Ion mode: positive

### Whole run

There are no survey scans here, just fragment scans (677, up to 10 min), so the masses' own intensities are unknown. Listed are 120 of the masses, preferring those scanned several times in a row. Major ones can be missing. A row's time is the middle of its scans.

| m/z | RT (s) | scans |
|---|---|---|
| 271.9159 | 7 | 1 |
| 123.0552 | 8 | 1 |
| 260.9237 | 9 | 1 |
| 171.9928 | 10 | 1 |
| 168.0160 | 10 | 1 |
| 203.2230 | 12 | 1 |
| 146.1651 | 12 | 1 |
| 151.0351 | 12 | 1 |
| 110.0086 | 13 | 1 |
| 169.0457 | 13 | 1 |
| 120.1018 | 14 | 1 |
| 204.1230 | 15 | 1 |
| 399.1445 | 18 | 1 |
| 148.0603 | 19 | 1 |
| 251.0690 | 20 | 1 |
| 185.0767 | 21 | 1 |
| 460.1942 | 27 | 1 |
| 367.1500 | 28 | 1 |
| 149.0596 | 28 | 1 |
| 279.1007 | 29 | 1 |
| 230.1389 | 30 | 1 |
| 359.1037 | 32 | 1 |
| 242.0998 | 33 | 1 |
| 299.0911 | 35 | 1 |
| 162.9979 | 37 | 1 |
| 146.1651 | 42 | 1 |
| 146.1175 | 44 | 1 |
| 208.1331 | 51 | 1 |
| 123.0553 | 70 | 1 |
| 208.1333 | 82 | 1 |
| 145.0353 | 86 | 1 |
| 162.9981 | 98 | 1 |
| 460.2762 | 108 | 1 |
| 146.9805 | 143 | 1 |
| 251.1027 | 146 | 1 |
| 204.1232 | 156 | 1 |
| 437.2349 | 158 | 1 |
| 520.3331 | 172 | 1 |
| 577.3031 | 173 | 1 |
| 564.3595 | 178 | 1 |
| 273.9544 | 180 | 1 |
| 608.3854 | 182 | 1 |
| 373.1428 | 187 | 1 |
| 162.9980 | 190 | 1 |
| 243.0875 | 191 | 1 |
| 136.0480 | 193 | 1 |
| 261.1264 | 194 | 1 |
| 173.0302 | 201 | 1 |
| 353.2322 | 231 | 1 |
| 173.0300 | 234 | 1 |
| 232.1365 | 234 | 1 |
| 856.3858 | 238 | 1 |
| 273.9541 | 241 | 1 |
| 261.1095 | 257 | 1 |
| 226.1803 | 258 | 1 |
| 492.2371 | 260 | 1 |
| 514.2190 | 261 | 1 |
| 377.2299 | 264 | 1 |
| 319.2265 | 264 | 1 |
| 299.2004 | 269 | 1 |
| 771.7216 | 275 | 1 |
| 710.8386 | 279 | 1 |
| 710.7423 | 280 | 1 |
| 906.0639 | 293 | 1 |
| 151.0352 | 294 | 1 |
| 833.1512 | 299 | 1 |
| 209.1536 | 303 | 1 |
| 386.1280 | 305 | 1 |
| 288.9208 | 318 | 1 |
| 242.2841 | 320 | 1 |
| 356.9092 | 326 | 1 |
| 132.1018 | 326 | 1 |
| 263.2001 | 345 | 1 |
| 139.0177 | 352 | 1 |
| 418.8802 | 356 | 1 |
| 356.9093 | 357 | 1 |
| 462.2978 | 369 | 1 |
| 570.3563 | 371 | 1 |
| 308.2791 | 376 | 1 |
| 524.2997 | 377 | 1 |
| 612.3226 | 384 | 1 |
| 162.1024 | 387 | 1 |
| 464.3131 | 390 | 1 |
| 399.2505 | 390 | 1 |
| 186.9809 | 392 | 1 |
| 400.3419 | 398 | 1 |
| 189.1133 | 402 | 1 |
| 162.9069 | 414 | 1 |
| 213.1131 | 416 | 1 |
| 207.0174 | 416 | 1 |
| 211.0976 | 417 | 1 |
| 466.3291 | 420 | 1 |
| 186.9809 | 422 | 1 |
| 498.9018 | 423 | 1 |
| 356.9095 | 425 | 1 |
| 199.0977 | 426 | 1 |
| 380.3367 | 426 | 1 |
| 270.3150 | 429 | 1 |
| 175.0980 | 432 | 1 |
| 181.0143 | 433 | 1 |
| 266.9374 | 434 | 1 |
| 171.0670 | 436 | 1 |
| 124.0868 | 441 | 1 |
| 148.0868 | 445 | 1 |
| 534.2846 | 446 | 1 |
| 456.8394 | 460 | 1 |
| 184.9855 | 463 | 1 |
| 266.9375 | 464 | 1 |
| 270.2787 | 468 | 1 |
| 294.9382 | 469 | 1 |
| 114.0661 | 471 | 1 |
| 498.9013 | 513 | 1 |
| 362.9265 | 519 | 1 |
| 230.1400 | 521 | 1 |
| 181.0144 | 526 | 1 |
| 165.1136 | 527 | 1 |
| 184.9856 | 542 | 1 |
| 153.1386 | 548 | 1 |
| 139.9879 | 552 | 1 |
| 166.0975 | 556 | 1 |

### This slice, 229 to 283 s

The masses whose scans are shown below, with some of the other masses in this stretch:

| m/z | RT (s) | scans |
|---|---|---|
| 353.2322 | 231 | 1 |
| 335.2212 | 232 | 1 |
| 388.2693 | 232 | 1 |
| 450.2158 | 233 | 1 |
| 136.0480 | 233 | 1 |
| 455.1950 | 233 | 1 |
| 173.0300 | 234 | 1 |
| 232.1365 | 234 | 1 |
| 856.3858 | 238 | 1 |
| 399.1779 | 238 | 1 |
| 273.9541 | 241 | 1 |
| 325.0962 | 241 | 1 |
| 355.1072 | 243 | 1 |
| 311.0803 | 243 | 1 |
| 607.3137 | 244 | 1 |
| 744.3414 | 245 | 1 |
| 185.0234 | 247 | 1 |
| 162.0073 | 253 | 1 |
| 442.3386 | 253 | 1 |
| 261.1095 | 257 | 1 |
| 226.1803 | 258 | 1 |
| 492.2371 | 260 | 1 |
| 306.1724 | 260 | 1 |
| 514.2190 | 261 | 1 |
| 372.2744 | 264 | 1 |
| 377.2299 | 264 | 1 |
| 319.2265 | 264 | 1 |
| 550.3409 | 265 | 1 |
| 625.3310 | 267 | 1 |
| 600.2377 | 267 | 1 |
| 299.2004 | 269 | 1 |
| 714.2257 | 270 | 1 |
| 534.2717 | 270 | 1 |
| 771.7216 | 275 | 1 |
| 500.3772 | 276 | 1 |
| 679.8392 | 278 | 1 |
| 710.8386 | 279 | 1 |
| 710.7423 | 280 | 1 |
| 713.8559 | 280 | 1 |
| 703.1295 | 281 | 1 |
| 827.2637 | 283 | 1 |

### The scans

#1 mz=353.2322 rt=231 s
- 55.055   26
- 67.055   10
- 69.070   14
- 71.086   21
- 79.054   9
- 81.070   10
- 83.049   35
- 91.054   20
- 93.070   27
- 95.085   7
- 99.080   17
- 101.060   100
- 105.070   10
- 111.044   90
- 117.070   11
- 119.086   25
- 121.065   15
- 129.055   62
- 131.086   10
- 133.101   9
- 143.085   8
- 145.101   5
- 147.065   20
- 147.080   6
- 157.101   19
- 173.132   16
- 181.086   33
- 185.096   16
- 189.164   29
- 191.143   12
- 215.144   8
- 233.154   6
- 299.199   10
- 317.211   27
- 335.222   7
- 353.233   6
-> Ion formula C20H33O5+; adduct and structure open. Estimated probability 1.00.

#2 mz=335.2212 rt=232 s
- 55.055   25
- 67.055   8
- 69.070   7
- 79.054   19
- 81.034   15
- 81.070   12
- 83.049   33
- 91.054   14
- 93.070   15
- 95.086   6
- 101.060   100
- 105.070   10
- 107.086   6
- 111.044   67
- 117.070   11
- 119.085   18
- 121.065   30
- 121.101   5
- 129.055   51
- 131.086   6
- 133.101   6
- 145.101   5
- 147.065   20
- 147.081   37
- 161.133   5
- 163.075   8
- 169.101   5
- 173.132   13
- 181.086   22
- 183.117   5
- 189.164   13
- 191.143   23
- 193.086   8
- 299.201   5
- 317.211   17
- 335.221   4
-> Fragments: 147.081 C10H11O+, 129.055 C6H9O3+, 121.065 C8H9O+, 111.044 C6H7O2+, 101.060 C5H9O2+, 83.049 C5H7O+. Level 3: related to the [M+H]+ ion of a known compound, CCC=CCC(O)C=CC1C(O)CC2OC(=CCCCC(=O)O)CC21, with -O (-15.9949 Da). 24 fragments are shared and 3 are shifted. So [M+H]+ of C20H30O4. The scaffold is a hypothesis.

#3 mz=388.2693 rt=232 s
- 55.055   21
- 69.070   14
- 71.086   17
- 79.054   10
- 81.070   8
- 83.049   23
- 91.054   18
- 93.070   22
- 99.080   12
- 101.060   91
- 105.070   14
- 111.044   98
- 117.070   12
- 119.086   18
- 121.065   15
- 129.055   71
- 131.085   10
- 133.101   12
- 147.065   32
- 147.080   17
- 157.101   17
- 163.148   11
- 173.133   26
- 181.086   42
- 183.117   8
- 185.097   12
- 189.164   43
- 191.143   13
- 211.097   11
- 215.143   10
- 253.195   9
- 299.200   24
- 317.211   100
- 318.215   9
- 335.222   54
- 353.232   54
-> Losses from the precursor: H2O + NH3 to 353.232. [M+NH4]+ of C20H34O6; best candidate, uncertain: 6-keto-PGF1a, CCCCCC(O)C=CC1C(O)CC(O)C1CC(=O)CCCCC(=O)O. Estimated probability 0.60. Class: Fatty Acyls.
Ranked candidates for C20H34O6 [M+NH4]+: 6-keto-PGF1a, CCCCCC(O)C=CC1C(O)CC(O)C1CC(=O)CCCCC(=O)O 60% | CCCCCC(O)C=CC1C(O)CC2OC(C(O)CCCC(=O)O)CC21 5% | CCCCCC=CCC(O)C=CC(O)C1CC(O)C(CCCC(=O)O)O1 4% | something else 31%

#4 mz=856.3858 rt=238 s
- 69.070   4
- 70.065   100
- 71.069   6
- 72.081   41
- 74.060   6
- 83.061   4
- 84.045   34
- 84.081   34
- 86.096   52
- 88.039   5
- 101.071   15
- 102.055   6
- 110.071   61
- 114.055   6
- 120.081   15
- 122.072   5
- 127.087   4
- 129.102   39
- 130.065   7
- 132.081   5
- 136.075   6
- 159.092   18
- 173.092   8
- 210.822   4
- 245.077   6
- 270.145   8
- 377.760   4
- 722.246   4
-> By mass alone: 129.102 C6H13N2O+, 110.071 C5H8N3+, 86.096 C5H12N+, 72.081 C4H10N+, 70.065 C4H8N+.

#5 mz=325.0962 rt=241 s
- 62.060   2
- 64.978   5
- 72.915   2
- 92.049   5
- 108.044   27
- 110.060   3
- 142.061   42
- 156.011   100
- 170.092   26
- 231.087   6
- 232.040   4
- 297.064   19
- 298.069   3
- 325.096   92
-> Ion C13H17N4O4S+, likely [M+H]+ of C13H16N4O4S; structure open. Estimated probability 1.00.
Ranked candidates for C13H16N4O4S [M+H]+: CCOc1nc(NS(=O)(=O)c2ccc(N)cc2)cc(OC)n1 (in silico) 9% | CCOc1cc(NS(=O)(=O)c2ccc(N)cc2)nc(OC)n1 (in silico) 5% | CCOc1cc(OC)nc(NS(=O)(=O)c2ccc(N)cc2)n1 (in silico) 3% | something else 83%

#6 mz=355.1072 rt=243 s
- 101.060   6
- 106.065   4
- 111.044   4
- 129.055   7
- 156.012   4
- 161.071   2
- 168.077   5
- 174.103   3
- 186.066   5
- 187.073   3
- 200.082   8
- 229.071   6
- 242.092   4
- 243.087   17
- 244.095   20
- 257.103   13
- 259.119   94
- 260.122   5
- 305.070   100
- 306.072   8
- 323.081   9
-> Ion C14H19N4O5S+, likely [M+H]+ of C14H18N4O5S; structure open. Estimated probability 0.96.

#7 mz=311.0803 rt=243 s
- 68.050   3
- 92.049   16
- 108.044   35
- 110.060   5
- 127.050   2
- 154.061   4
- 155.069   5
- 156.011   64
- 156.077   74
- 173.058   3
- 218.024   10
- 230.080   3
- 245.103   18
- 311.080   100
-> [M+H]+, C12H14N4O4S, COc1cc(NS(=O)(=O)c2ccc(N)cc2)nc(OC)n1, Sulfadimethoxine [level 2] The isomer Sulfadoxine (COc1ncnc(NS(=O)(=O)c2ccc(N)cc2)c1OC) fits about as well. Compound class: Benzenoids / Benzene and substituted derivatives.

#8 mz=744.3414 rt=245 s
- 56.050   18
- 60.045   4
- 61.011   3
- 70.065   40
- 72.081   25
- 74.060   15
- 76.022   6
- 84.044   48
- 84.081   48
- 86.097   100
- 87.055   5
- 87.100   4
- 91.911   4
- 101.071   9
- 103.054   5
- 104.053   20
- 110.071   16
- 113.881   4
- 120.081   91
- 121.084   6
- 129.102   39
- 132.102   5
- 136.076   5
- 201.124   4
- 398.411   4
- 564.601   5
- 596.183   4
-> By mass alone: 120.081 C8H10N+, 86.097 C5H12N+, 84.081 C5H10N+, 84.044 C4H6NO+, 70.065 C4H8N+.

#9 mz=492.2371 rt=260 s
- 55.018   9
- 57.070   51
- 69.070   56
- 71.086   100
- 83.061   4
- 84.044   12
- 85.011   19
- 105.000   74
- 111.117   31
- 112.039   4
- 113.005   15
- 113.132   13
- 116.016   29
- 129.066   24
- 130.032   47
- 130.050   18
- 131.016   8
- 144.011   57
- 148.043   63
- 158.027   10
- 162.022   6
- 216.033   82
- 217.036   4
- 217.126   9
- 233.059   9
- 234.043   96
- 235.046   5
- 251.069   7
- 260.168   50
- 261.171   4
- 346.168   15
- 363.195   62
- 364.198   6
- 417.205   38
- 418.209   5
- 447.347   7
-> Assigned product ions: 234.043 C8H12NO5S+, 71.086 C5H11+. Ion C21H38N3O8S+, likely [M+H]+ of C21H37N3O8S; structure open. Estimated probability 0.99. Class: Carboxylic acids and derivatives.
Ranked candidates for C21H37N3O8S [M+H]+: CCCCC(CC)COC(=O)CCSCC(NC(=O)CCC(N)C(=O)O)C(=O)NCC(=O)O (in silico) 13% | CCCCCCCCOC(=O)CCSCC(NC(=O)CCC(N)C(=O)O)C(=O)NCC(=O)O (in silico) 4% | something else 83%

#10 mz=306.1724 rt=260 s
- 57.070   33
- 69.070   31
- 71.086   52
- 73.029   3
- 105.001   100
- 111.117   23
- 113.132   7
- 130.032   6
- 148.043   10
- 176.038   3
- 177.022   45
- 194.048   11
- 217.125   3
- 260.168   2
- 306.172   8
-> Ion C14H28NO4S+, likely [M+H]+ of C14H27NO4S; structure open. Estimated probability 1.00. Class: Carboxylic acids and derivatives.
Ranked candidates for C14H27NO4S [M+H]+: CCCCC(CC)COC(=O)CCSCC(N)C(=O)O (in silico) 18% | CC(C)CCCCCOC(=O)CCSCC(N)C(=O)O (in silico) 3% | CCCCCCCCOC(=O)CCSCC(N)C(=O)O (in silico) 3% | something else 76%

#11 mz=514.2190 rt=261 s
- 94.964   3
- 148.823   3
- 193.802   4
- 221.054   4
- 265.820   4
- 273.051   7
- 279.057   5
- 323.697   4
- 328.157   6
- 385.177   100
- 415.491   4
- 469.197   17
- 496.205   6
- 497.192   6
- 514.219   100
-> Comes out with scan 9, and together they fit one molecule, C21H37N3O8S, as [M+H]+ there and [M+Na]+ here. That would make the ion C21H37N3NaO8S+.

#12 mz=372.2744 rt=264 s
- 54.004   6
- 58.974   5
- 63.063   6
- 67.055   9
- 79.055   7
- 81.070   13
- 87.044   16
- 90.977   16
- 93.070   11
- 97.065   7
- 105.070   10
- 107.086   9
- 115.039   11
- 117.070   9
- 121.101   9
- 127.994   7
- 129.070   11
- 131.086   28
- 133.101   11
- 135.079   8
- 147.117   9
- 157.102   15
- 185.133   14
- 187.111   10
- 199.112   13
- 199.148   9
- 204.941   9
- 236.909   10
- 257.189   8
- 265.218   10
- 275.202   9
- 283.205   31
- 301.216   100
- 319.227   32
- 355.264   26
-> Peaks explained: 319.227 C20H31O3+, 301.216 C20H29O2+. [M+NH4]+ of C20H34O5; probably dinoprost, CCCCCC(O)C=CC1C(O)CC(O)C1CC=CCCCC(=O)O or a near isomer. Estimated probability 0.81. Class: Fatty Acyls.
Ranked candidates for C20H34O5 [M+NH4]+: dinoprost, CCCCCC(O)C=CC1C(O)CC(O)C1CC=CCCCC(=O)O 39% | CCCCCC(O)C=CC1CC(O)CC1(O)CC=CCCCC(=O)O 11% | 5-F2c-IsoP, CCCCCC=CCC1C(O)CC(O)C1C=CC(O)CCCC(=O)O 10% | CCCCC=CCC1C(O)CC(O)C1C=CC(O)CCCCC(=O)O 5% | something else 35%

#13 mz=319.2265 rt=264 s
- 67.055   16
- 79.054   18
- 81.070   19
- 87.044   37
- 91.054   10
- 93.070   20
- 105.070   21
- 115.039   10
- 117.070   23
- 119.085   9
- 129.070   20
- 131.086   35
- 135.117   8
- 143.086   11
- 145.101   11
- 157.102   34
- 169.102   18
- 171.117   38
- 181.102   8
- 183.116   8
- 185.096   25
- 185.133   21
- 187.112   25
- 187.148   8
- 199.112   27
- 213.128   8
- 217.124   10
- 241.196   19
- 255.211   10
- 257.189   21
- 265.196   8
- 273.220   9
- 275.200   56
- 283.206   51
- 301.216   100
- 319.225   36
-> Elutes with scan 12, and together they fit one molecule, C20H34O5, as [M+NH4]+ there and [M+H-2H2O]+ here. That would make the ion C20H31O3+.

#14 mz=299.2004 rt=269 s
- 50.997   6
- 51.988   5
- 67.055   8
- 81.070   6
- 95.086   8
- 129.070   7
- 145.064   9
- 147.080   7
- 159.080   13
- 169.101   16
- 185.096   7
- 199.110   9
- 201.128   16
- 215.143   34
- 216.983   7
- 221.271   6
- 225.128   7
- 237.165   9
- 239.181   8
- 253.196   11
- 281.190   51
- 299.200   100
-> Ion formula C20H27O2+; adduct and structure open. Estimated probability 1.00.

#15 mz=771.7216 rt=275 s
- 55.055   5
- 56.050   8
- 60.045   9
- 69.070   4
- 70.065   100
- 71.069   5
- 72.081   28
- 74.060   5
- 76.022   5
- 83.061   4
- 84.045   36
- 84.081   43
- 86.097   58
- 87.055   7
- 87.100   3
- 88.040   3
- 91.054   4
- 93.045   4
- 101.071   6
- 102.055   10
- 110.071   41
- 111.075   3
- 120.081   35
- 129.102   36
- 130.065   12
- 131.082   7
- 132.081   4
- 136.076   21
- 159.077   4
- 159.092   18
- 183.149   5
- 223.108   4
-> By mass alone: 129.102 C6H13N2O+, 110.071 C5H8N3+, 86.097 C5H12N+, 84.081 C5H10N+, 70.065 C4H8N+.

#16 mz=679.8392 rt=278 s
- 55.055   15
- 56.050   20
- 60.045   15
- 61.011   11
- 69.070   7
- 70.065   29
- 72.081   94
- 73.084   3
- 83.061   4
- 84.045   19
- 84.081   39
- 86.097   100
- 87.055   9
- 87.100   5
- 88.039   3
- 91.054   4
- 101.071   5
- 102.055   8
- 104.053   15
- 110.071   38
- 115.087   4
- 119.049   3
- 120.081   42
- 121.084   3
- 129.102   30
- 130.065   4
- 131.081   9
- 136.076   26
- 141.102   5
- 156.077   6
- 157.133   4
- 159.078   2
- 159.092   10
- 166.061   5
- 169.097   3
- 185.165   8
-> By mass alone: 120.081 C8H10N+, 110.071 C5H8N3+, 86.097 C5H12N+, 84.081 C5H10N+, 72.081 C4H10N+.

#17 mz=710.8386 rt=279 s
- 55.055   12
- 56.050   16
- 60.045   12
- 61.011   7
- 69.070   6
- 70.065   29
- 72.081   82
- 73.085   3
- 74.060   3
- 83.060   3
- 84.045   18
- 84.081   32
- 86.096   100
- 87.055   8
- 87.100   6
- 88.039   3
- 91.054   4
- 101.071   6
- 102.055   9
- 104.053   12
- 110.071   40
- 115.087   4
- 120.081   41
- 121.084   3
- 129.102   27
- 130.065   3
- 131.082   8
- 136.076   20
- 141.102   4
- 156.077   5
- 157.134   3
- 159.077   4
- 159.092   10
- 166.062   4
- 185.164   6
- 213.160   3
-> By mass alone: 120.081 C8H10N+, 110.071 C5H8N3+, 86.096 C5H12N+, 84.081 C5H10N+, 72.081 C4H10N+.

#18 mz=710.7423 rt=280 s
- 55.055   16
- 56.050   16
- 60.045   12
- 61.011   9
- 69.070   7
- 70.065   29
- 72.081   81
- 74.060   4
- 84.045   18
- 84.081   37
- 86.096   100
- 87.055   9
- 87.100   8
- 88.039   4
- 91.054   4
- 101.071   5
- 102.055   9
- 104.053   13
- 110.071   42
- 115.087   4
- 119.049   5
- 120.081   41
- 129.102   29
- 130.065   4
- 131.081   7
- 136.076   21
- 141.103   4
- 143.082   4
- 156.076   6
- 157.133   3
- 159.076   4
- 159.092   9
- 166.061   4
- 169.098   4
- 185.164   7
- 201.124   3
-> By mass alone: 120.081 C8H10N+, 110.071 C5H8N3+, 86.096 C5H12N+, 84.081 C5H10N+, 72.081 C4H10N+.

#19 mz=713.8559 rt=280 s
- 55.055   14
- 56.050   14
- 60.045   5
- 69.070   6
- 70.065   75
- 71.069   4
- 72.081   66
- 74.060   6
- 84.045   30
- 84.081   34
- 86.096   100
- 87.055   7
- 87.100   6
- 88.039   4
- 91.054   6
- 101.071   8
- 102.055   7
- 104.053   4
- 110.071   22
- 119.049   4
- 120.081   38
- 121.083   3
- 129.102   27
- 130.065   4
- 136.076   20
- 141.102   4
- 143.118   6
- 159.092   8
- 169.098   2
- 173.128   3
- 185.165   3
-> By mass alone: 120.081 C8H10N+, 86.096 C5H12N+, 84.081 C5H10N+, 72.081 C4H10N+, 70.065 C4H8N+.

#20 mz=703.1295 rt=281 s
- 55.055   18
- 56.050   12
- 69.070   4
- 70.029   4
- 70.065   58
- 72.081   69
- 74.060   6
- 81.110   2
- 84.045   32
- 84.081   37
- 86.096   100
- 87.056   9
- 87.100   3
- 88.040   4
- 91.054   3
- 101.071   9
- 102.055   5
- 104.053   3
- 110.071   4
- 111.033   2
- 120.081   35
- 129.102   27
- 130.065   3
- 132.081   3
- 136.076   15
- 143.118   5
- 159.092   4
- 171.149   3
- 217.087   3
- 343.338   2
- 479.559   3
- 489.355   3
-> By mass alone: 120.081 C8H10N+, 86.096 C5H12N+, 84.081 C5H10N+, 72.081 C4H10N+, 70.065 C4H8N+. Ranked ion formulas (unconfirmed): C23H31N2O23+, score 0.13.

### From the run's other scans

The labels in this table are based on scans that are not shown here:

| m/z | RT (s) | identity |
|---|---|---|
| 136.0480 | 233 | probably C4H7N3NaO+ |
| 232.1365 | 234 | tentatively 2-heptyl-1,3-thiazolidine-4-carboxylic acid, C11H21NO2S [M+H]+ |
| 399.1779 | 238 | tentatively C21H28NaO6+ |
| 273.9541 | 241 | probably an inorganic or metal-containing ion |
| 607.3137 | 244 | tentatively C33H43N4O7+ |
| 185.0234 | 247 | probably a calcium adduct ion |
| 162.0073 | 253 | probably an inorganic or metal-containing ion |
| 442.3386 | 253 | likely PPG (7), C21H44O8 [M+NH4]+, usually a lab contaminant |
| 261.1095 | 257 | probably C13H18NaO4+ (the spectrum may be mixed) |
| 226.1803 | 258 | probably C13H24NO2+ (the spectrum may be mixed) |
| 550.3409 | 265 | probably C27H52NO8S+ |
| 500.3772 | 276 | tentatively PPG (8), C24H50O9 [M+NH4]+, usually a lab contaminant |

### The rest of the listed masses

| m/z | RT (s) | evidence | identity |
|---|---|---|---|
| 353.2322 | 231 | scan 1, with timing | probably [M+H-H2O]+ of the molecule that gives 388.2693 (tentatively 6-keto-PGF1a) |
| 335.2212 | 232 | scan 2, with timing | probably [M+H-2H2O]+ of the molecule that gives 388.2693 (tentatively 6-keto-PGF1a) |
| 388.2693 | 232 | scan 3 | tentatively 6-keto-PGF1a, C20H34O6 [M+NH4]+ |
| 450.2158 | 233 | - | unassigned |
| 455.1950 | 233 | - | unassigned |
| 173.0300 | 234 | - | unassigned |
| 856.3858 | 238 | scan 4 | unassigned |
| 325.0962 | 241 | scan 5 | probably C13H16N4O4S [M+H]+ |
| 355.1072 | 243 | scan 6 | probably C14H18N4O5S [M+H]+ |
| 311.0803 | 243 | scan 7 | putatively Sulfadimethoxine or an isomer, C12H14N4O4S [M+H]+, often an added standard |
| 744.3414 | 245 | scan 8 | unassigned |
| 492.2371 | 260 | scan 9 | probably C21H37N3O8S [M+H]+ |
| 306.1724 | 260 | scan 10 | probably C14H27NO4S [M+H]+ |
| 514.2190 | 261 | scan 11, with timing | probably [M+Na]+ of the molecule that gives 492.2371 (C21H37N3O8S) |
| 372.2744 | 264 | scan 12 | likely dinoprost or an isomer, C20H34O5 [M+NH4]+ |
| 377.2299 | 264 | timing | probably [M+Na]+ of the molecule that gives 372.2744 (likely dinoprost or an isomer) |
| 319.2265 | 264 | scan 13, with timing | probably [M+H-2H2O]+ of the molecule that gives 372.2744 (likely dinoprost or an isomer) |
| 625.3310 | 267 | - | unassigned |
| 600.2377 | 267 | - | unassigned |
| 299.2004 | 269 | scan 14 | C20H27O2+ |
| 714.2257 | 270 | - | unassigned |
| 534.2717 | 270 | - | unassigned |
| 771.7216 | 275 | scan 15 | unassigned |
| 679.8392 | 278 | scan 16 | unassigned |
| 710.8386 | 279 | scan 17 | unassigned |
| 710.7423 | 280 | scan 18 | unassigned |
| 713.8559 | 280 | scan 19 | unassigned |
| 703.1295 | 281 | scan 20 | unassigned |
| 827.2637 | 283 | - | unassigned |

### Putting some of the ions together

- At 232 s, 3 masses probably come from one molecule, tentatively 6-keto-PGF1a (C20H34O6): 388.2693 [M+NH4]+, 353.2322 [M+H-H2O]+ and 335.2212 [M+H-2H2O]+.
- At 260 s, 2 masses probably come from one molecule, C21H37N3O8S: 492.2371 [M+H]+ and 514.2190 [M+Na]+.
- At 264 s, 3 masses probably come from one molecule, likely dinoprost or an isomer (C20H34O5): 372.2744 [M+NH4]+, 377.2299 [M+Na]+ and 319.2265 [M+H-2H2O]+.